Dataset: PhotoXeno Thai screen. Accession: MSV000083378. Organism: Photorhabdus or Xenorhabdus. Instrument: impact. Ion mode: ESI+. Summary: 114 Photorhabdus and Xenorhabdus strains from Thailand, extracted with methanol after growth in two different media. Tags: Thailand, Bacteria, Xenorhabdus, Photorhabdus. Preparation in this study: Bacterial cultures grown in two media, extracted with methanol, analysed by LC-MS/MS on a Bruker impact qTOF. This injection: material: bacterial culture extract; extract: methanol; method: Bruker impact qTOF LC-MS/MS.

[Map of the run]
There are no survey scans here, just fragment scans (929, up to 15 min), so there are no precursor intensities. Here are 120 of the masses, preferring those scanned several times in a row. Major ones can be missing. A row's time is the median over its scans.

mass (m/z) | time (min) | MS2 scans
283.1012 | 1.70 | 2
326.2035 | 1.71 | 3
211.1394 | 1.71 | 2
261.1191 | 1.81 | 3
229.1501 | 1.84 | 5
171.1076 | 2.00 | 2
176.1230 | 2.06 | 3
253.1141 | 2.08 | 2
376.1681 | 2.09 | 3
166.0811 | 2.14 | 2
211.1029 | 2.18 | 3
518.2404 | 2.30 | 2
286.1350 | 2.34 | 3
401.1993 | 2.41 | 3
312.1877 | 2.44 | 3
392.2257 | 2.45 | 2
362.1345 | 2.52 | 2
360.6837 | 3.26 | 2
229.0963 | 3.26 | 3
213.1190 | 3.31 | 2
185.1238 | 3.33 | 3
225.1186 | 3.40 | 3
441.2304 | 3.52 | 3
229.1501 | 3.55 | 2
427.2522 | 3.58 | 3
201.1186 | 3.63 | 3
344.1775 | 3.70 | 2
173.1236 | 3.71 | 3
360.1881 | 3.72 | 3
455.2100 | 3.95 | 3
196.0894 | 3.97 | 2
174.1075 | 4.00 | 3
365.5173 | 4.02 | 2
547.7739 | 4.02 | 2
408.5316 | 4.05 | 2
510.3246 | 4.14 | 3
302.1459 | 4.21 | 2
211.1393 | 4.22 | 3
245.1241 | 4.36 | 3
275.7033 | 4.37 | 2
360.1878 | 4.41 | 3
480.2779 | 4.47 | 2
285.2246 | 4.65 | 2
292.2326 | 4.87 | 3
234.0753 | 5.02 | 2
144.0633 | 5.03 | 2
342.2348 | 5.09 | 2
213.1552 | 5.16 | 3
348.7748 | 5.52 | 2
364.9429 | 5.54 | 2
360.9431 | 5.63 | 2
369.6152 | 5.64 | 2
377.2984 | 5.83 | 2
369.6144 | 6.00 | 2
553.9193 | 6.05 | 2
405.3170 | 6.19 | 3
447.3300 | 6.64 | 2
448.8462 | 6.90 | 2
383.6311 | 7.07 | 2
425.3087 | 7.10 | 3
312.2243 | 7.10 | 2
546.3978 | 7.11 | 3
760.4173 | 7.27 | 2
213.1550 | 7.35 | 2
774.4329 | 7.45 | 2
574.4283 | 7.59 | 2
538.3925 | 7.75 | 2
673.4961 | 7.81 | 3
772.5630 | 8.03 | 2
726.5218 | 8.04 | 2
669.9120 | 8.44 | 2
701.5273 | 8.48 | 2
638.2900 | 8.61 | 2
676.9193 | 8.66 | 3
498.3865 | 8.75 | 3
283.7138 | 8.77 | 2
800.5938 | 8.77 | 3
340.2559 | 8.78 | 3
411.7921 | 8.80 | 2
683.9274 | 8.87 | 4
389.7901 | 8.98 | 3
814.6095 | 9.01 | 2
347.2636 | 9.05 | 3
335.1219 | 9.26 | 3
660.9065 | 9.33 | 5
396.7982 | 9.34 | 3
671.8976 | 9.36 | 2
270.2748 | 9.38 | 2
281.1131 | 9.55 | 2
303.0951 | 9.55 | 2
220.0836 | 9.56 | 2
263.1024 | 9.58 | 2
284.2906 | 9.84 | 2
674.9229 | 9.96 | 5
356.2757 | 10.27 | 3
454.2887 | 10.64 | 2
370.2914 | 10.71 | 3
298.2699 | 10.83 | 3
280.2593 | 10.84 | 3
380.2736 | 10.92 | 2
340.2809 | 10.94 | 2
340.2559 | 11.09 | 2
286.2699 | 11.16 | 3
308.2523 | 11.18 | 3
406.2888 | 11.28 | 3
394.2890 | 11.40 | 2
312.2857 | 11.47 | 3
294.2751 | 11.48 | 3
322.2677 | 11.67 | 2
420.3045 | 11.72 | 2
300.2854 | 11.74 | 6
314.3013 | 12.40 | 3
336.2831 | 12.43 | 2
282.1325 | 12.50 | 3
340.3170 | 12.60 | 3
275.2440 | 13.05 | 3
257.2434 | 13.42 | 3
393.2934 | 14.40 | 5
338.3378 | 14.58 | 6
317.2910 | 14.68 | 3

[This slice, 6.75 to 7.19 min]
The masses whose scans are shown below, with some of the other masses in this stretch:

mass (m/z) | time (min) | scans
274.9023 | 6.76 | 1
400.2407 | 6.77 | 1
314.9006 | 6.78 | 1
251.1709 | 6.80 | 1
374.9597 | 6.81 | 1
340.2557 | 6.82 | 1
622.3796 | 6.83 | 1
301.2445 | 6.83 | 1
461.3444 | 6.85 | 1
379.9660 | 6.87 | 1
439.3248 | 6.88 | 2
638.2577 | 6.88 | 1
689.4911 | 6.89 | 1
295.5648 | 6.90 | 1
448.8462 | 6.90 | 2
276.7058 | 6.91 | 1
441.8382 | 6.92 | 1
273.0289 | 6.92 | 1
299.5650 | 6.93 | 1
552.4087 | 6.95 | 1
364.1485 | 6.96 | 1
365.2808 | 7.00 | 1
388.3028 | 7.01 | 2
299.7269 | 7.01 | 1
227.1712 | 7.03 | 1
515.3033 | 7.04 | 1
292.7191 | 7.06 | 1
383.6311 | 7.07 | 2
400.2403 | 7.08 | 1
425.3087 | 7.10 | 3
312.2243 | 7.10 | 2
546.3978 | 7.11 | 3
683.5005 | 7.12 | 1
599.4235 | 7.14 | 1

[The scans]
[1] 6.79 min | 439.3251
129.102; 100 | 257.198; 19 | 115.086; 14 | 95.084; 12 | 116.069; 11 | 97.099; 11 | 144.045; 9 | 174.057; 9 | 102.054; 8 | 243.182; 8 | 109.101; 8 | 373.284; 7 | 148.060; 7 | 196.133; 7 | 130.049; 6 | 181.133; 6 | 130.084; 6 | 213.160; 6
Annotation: Best ion formula, uncertain: C23H43N4O4+. This ion alone may not settle the call.
Peak formulas, by exact mass: 95.084 = C7H11+ | 97.099 = C7H13+ | 102.054 = C4H8NO2+ | 109.101 = C8H13+ | 115.086 = C5H11N2O+ | 116.069 = C5H10NO2+ | 130.049 = C5H8NO3+ | 144.045 = C9H6NO+ | 148.060 = C5H10NO4+ | 181.133 = C10H17N2O+ | 196.133 = C11H18NO2+ | 243.182 = C11H23N4O2+ | 257.198 = C12H25N4O2+

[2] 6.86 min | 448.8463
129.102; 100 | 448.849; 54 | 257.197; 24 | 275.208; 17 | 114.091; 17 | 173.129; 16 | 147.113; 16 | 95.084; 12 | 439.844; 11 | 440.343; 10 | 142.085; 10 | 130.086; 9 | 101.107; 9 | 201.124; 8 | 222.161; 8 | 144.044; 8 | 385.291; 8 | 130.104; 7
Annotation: By mass alone: 101.107 C5H13N2+.

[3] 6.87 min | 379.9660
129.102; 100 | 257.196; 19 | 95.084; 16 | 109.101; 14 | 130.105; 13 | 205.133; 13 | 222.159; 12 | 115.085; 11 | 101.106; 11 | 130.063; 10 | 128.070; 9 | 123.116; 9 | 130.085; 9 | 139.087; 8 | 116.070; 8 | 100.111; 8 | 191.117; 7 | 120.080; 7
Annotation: By mass alone: 116.070 C5H10NO2+, 115.085 C5H11N2O+, 101.106 C5H13N2+, 100.111 C6H14N+.

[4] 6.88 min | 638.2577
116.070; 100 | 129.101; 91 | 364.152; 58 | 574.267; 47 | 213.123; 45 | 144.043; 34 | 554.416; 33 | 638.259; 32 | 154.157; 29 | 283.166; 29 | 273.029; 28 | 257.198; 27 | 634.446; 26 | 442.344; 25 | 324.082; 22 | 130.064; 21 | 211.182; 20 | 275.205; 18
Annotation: By mass alone: 154.157 C10H20N+, 116.070 C5H10NO2+.

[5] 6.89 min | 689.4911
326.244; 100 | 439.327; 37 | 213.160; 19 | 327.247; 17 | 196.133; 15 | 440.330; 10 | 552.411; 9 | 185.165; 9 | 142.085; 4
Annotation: Likely formula C37H64N6O6 ([M+H]+, ion C37H65N6O6+).
Peak formulas, by exact mass: 142.085 = C7H12NO2+ | 185.165 = C10H21N2O+ | 196.133 = C11H18NO2+ | 213.160 = C11H21N2O2+
Ranked candidates for C37H64N6O6 [M+H]+: CNC(C(=O)NC(C(=O)N(C)C(C(=O)N(C)C(C(=O)N(C)C(C(=O)NCCc1ccc(O)cc1)C(C)C)C(C)C)C(C)C)C(C)C)C(C)C: 0.08 | CNC(C(=O)NC(C(=O)N(C)C(C(=O)N(C)C(C(=O)N(C)C(C(=O)NCC(O)c1ccccc1)C(C)C)C(C)C)C(C)C)C(C)C)C(C)C: 0.07 | CNC(C(=O)NC(C(=O)N(C)C(C(=O)N(C)C(C(=O)N(C)C(C(=O)NCCc1ccccc1O)C(C)C)C(C)C)C(C)C)C(C)C)C(C)C (in silico): 0.05 | CNC(C(=O)NC(C(=O)N(C)C(C(=O)N(C)C(C(=O)N(C)C(C(=O)NCCc1cccc(O)c1)C(C)C)C(C)C)C(C)C)C(C)C)C(C)C (in silico): 0.03 | not listed: 0.77

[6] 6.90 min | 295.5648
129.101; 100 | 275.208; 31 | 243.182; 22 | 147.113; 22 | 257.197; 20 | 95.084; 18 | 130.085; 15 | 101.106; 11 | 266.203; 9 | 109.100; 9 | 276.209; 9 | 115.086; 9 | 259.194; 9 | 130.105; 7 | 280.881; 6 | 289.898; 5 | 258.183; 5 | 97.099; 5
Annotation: No annotation.

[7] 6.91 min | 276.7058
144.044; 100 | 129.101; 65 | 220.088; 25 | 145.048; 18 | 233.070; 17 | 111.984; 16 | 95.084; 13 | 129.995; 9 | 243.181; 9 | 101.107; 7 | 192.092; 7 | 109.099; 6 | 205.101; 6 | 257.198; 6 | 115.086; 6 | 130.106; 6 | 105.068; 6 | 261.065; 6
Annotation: Not annotated.

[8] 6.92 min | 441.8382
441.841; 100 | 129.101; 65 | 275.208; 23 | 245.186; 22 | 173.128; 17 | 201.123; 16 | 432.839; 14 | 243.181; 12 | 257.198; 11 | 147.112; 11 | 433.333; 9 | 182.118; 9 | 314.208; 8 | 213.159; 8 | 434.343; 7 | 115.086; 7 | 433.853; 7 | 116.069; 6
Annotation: By mass alone: 116.069 C5H10NO2+, 115.086 C5H11N2O+.

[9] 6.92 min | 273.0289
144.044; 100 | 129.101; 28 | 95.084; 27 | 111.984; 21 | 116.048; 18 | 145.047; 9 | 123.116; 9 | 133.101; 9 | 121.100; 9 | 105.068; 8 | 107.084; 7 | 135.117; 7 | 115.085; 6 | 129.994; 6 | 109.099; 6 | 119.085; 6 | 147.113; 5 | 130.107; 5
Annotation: [M+H]+ of C13H8N2O3S; best candidate, uncertain: Indolokine A5, O=C(O)c1csc(C(=O)c2c[nH]c3ccccc23)n1. Class: Indoles and derivatives. This scan alone may not settle the call.
Peak formulas, by exact mass: 111.984 = C4H2NOS+ | 116.048 = C8H6N+ | 129.994 = C4H4NO2S+ | 144.044 = C9H6NO+
Ranked candidates for C13H8N2O3S [M+H]+: Indolokine A5, O=C(O)c1csc(C(=O)c2c[nH]c3ccccc23)n1: 0.64 | 1H-indole-3-carbonyl 1,3-thiazole-4-carboxylate, O=C(OC(=O)c1c[nH]c2ccccc12)c1cscn1: 0.03 | not listed: 0.33

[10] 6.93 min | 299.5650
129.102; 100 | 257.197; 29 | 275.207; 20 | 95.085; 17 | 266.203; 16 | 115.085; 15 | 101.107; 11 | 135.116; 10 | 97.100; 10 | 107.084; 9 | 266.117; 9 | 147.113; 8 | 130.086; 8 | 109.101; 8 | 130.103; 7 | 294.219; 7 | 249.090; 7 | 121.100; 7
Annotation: By mass alone: 97.100 C7H13+.

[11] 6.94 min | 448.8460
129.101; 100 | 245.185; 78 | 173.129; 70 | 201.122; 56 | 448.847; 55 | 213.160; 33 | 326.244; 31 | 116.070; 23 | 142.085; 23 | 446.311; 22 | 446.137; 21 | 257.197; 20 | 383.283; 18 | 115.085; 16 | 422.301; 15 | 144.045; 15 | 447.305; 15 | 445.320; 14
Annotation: By mass alone: 116.070 C5H10NO2+, 115.085 C5H11N2O+.

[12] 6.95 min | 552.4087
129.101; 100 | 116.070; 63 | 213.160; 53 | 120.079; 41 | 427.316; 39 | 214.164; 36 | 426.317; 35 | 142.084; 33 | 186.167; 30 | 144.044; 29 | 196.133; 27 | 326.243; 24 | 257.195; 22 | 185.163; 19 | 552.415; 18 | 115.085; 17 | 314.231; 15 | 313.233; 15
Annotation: By mass alone: 116.070 C5H10NO2+, 115.085 C5H11N2O+.

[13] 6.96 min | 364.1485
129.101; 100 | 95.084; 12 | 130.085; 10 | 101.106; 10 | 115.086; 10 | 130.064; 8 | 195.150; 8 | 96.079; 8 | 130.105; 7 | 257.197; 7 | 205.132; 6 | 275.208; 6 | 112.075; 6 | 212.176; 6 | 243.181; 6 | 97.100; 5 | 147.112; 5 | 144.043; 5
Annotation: Ranked ion formulas (unconfirmed): C17H22N3O6+ 0.29. By mass alone: 115.086 C5H11N2O+, 101.106 C5H13N2+, 97.100 C7H13+.

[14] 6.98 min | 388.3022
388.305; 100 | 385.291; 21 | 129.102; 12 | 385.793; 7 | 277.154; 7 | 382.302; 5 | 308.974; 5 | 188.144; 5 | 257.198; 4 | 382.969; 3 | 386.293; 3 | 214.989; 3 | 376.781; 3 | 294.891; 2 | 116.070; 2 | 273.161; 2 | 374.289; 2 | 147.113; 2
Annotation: By mass alone: 116.070 C5H10NO2+.

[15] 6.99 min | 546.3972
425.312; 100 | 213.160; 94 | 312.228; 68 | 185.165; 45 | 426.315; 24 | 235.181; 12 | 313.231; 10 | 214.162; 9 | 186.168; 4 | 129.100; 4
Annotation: Likely formula C30H51N5O4 ([M+H]+, ion C30H52N5O4+).
Peak formulas, by exact mass: 185.165 = C10H21N2O+ | 213.160 = C11H21N2O2+ | 235.181 = C14H23N2O+

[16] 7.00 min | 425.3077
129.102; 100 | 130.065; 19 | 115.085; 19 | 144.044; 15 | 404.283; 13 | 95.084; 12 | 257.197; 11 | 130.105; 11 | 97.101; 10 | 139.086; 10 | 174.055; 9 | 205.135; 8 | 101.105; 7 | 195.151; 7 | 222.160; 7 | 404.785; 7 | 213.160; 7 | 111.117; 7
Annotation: By mass alone: 115.085 C5H11N2O+, 111.117 C8H15+, 97.101 C7H13+.

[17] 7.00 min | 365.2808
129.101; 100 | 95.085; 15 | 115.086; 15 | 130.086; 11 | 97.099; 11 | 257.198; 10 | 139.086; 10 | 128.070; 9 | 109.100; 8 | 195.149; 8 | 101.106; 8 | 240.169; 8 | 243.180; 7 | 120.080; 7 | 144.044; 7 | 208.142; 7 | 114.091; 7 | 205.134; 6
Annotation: Ranked ion formulas (unconfirmed): C21H37N2O3+ 0.09. By mass alone: 115.086 C5H11N2O+, 101.106 C5H13N2+, 97.099 C7H13+.

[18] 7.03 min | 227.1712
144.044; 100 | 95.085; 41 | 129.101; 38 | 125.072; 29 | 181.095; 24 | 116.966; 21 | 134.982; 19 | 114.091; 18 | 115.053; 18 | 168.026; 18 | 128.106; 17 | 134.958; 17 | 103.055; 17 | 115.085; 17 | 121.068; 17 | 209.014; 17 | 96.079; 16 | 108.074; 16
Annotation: By mass alone: 115.085 C5H11N2O+.

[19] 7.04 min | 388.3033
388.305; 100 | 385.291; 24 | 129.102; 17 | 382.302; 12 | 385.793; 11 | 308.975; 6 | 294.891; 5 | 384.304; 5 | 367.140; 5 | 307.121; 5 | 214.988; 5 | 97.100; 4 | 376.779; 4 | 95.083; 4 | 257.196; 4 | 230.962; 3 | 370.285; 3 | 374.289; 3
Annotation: By mass alone: 97.100 C7H13+.

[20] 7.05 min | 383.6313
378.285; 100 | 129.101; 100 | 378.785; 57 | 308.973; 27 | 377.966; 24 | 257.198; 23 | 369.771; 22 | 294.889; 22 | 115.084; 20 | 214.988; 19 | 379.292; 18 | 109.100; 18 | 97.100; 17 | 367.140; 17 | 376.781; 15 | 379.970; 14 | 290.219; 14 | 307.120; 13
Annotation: By mass alone: 115.084 C5H11N2O+, 97.100 C7H13+.

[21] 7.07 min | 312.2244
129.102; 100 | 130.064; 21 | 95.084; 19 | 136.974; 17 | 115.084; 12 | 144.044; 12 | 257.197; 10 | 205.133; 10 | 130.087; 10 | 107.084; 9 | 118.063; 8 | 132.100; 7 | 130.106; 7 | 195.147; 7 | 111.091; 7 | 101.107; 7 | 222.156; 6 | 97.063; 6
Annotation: By mass alone: 101.107 C5H13N2+.

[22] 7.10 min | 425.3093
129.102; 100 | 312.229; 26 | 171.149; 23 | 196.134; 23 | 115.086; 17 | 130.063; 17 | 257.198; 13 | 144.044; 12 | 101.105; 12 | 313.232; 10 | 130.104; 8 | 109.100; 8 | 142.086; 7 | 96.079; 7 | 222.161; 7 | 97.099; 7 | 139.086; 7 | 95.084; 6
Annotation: Ranked ion formulas (unconfirmed): C22H41N4O4+ 0.09. By mass alone: 115.086 C5H11N2O+, 101.105 C5H13N2+, 97.099 C7H13+.

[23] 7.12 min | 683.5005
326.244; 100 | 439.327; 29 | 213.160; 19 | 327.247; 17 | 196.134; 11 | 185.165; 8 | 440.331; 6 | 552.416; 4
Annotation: Likely formula C35H66N6O7 ([M+H]+, ion C35H67N6O7+).
Peak formulas, by exact mass: 185.165 = C10H21N2O+ | 196.134 = C11H18NO2+ | 213.160 = C11H21N2O2+ | 439.327 = C23H43N4O4+ | 552.416 = C34H54N3O3+
Ranked candidates for C35H66N6O7 [M+H]+: CNC(C(=O)NC(C(=O)N(C)C(C(=O)N(C)C(C(=O)N(C)C(C(=O)N(C)C(C(=O)O)C(C)C)C(C)C)C(C)C)C(C)C)C(C)C)C(C)C (in silico): 0.19 | not listed: 0.81

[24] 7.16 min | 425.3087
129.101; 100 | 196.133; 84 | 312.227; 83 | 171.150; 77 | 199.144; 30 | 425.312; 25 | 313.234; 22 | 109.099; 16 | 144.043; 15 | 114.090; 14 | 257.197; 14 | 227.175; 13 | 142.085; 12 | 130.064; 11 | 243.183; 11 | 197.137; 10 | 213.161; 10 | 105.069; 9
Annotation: Ranked ion formulas (unconfirmed): C22H41N4O4+ 0.13.

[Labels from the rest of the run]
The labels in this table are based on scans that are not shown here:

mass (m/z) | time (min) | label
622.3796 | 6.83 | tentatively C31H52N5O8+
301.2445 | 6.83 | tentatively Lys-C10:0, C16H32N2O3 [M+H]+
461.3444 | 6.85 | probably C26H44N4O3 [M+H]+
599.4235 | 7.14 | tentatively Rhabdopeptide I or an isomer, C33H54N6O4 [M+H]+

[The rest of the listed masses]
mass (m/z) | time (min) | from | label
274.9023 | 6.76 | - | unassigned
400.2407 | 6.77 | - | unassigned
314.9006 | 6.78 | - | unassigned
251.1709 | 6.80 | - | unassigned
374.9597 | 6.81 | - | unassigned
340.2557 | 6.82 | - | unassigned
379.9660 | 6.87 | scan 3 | unassigned
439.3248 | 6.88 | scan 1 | tentatively C23H43N4O4+
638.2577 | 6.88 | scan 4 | unassigned
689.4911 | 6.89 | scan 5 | probably C37H64N6O6 [M+H]+
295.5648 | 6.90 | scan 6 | unassigned
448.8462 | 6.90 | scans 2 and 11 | unassigned
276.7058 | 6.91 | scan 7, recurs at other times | unassigned (perhaps background, or a peak's tail)
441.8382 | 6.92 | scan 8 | unassigned
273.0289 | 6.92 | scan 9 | tentatively Indolokine A5, C13H8N2O3S [M+H]+
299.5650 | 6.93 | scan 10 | unassigned
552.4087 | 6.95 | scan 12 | unassigned
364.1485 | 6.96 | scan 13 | unassigned
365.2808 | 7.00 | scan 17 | unassigned
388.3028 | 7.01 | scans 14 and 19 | unassigned
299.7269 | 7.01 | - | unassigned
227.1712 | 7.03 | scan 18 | unassigned
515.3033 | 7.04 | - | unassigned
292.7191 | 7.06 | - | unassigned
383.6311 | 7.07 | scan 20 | unassigned
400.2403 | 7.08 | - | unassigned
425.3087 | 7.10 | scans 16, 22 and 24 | unassigned
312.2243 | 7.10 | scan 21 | unassigned
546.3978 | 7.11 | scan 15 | probably C30H51N5O4 [M+H]+
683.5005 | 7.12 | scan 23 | probably C35H66N6O7 [M+H]+